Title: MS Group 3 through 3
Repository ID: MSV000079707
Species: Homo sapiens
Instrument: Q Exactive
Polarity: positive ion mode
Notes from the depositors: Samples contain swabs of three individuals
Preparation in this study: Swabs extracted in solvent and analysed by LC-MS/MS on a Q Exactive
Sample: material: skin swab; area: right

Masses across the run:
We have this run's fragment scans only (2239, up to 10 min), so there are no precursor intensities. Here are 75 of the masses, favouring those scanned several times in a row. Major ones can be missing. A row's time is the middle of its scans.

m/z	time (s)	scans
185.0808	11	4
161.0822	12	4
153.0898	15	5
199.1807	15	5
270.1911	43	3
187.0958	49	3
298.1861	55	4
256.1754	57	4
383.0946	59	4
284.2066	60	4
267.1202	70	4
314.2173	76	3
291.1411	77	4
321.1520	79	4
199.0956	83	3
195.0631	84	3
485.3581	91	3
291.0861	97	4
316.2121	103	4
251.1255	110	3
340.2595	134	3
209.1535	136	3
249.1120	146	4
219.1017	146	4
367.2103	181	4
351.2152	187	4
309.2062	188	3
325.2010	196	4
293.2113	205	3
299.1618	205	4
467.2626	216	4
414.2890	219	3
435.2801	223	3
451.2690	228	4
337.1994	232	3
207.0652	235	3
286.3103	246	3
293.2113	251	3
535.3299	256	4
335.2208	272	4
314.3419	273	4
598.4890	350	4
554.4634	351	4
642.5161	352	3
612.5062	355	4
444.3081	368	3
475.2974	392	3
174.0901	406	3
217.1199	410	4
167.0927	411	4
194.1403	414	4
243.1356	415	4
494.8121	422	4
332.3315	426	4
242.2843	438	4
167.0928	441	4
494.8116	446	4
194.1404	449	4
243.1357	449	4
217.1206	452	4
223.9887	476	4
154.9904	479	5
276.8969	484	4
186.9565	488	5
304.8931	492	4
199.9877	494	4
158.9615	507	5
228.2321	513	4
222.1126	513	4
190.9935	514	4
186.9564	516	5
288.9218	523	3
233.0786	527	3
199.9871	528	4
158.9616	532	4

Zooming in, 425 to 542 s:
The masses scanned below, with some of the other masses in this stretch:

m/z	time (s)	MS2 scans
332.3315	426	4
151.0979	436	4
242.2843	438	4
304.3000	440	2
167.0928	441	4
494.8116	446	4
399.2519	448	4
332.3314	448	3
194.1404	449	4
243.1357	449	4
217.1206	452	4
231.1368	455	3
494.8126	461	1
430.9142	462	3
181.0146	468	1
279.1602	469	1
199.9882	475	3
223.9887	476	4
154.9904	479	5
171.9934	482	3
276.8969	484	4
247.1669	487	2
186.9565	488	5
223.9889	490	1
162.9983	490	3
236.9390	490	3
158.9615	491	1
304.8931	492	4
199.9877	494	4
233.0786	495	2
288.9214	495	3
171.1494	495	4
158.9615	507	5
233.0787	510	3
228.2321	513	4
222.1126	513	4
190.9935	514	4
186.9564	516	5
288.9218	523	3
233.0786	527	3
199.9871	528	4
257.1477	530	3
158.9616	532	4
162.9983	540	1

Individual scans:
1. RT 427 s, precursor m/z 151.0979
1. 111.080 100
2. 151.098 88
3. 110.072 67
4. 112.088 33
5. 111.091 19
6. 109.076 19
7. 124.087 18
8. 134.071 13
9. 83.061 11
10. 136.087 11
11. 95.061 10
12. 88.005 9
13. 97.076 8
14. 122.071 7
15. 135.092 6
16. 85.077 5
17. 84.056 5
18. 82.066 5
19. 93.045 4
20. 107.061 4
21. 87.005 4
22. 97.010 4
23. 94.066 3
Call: The ion is C7H11N4+. Confidence 0.99.
Peaks:
- 82.066 C5H8N+
- 83.061 C4H7N2+
- 84.056 C3H6N3+
- 85.077 C4H9N2+
- 93.045 C5H5N2+
- 95.061 C5H7N2+
- 97.076 C5H9N2+
- 107.061 C6H7N2+
- 109.076 C6H9N2+
- 110.072 C5H8N3+
- 111.091 C6H11N2+
- 112.088 C5H10N3+
- 122.071 C6H8N3+
- 124.087 C6H10N3+
- 134.071 C7H8N3+
- 151.098 C7H11N4+ (precursor)

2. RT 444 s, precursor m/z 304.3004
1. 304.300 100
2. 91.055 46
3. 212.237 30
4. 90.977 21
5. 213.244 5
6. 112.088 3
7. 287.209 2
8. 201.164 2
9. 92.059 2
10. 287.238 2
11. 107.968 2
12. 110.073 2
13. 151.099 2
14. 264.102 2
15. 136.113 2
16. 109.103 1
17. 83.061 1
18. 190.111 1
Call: [M]+ of C21H38N; probably Benzododecinium, CCCCCCCCCCCC[N+](C)(C)Cc1ccccc1 or a near isomer. Confidence 0.84. Likely class: Benzene and substituted derivatives. This scan alone may not settle the call.
Peaks:
- 91.055 C7H7+
- 212.237 C14H30N+
- 304.300 C21H38N+ (precursor)

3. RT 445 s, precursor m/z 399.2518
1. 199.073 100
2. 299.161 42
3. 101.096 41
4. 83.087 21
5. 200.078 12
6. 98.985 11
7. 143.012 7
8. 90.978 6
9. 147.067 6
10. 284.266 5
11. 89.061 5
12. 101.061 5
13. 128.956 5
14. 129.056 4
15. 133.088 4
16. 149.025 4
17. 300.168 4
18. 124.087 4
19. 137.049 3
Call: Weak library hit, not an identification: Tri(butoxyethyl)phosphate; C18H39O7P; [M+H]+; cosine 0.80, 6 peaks. No formula scored well. Low-mass fragments fit 147.067 C7H7N4+, 101.096 C6H13O+.

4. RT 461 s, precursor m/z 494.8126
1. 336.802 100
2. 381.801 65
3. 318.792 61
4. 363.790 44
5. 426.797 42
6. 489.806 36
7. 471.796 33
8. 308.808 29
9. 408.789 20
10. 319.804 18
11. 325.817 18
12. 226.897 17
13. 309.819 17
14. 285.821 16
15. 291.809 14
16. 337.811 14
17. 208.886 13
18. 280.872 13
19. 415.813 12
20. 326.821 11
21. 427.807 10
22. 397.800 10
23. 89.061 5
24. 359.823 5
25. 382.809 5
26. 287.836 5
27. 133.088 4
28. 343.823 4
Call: Reads as inorganic or metal-containing ion. Confidence 0.80.

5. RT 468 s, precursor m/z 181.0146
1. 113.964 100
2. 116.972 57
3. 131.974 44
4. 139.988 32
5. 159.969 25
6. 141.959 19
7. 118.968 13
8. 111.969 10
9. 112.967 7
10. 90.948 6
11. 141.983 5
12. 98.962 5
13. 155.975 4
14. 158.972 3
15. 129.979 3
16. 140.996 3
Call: Reads as inorganic or metal-containing ion. Confidence 0.80.

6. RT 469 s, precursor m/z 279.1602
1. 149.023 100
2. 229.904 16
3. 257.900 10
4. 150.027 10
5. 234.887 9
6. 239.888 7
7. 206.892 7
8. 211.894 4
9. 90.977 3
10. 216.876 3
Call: Ion C16H23O4+, likely [M+H]+ of C16H22O4; structure open. Confidence 0.80. Likely class: Benzene and substituted derivatives.
Peaks:
- 149.023 C8H5O3+
Candidates for C16H22O4 [M+H]+, with the chance of each:
- 13% Diisobutyl phthalate, CC(C)COC(=O)c1ccccc1C(=O)OCC(C)C
- 3% Dibutyl phthalate, CCCCOC(=O)c1ccccc1C(=O)OCCCC
- 84% other

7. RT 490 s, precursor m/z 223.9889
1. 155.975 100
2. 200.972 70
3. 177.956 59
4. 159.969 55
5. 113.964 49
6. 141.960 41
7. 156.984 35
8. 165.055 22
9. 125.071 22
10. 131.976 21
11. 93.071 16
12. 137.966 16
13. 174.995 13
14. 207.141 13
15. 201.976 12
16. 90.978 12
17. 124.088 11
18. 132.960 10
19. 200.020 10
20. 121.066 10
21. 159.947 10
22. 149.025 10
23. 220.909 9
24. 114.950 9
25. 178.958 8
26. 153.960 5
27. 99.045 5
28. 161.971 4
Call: Reads as inorganic or metal-containing ion. Confidence 0.80.

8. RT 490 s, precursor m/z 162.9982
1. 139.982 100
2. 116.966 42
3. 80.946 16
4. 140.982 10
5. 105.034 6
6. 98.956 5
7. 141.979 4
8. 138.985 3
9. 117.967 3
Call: Reads as inorganic or metal-containing ion. Confidence 0.80.

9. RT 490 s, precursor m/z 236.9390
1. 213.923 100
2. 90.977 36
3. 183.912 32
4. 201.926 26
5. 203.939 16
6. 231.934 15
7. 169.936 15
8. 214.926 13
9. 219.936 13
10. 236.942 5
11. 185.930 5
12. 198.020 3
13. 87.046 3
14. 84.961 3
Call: Reads as inorganic or metal-containing ion. Confidence 0.80.

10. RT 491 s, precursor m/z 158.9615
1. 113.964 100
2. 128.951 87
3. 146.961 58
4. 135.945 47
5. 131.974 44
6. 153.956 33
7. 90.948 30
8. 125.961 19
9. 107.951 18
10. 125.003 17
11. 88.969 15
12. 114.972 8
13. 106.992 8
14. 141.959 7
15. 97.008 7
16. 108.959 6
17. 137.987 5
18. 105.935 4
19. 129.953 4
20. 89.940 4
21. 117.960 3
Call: Reads as salt cluster ion. Confidence 0.80.

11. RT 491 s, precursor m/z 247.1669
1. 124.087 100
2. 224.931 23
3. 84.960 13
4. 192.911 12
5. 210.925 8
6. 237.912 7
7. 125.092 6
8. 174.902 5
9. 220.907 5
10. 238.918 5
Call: Ion formula probably C12H19N6+. Confidence 0.68.
Peaks:
- 124.087 C6H10N3+

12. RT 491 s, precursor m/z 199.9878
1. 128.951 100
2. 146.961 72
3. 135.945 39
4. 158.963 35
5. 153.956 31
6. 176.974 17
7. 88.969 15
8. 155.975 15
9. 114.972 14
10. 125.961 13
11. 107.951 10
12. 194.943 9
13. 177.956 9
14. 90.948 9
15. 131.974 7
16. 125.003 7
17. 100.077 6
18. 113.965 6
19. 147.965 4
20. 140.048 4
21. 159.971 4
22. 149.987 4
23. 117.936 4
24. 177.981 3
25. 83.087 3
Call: Reads as inorganic or metal-containing ion. Confidence 0.80.

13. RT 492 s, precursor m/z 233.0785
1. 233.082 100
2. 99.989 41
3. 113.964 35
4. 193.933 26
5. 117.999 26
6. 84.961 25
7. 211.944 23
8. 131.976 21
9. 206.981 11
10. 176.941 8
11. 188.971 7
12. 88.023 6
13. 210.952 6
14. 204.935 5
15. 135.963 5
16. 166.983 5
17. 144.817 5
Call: Reads as inorganic or metal-containing ion. Confidence 0.80.

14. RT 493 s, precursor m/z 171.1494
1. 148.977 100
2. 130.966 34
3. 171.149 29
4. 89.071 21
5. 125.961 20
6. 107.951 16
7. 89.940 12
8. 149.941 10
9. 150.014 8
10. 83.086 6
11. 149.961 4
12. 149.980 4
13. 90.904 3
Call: Ion formula probably C9H19N2O+. The call may need more than this one scan. Some main peaks are unassigned, so the spectrum may be mixed.

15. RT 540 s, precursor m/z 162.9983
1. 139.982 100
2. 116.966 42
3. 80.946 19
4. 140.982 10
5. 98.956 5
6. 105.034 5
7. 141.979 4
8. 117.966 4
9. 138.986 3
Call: Reads as inorganic or metal-containing ion. Confidence 0.80.

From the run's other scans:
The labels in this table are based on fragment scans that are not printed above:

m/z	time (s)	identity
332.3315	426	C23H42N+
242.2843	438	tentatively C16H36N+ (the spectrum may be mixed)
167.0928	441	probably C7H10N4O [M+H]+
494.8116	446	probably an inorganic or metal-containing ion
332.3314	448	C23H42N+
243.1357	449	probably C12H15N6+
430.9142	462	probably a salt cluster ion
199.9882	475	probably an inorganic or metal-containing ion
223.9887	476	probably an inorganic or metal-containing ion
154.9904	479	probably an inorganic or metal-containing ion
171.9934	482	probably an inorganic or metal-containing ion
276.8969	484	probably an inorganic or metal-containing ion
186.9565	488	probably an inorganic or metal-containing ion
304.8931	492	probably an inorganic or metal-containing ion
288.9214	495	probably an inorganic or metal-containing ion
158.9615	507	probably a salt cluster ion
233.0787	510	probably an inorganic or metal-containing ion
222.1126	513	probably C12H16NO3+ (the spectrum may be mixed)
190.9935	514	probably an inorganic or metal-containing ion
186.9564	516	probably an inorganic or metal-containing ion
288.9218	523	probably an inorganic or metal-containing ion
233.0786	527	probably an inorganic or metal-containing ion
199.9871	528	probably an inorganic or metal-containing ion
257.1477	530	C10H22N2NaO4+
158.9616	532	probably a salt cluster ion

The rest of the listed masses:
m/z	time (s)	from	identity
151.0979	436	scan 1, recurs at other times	C7H11N4+ (perhaps background, or a peak's tail)
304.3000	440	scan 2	likely Benzododecinium or an isomer, C21H38N [M]+, usually a lab contaminant
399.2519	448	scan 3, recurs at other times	no label (perhaps background, or a peak's tail)
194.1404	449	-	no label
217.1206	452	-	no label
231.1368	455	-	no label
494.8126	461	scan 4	probably an inorganic or metal-containing ion
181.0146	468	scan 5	probably an inorganic or metal-containing ion
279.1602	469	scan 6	probably C16H22O4 [M+H]+
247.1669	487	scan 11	tentatively C12H19N6+
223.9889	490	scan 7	probably an inorganic or metal-containing ion
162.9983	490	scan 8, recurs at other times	probably an inorganic or metal-containing ion (perhaps background, or a peak's tail)
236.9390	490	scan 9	probably an inorganic or metal-containing ion
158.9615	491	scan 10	probably a salt cluster ion
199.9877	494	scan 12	probably an inorganic or metal-containing ion
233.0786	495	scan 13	probably an inorganic or metal-containing ion
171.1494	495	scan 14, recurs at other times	tentatively C9H19N2O+ (the spectrum may be mixed) (perhaps background, or a peak's tail)
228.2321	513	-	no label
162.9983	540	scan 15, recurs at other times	probably an inorganic or metal-containing ion (perhaps background, or a peak's tail)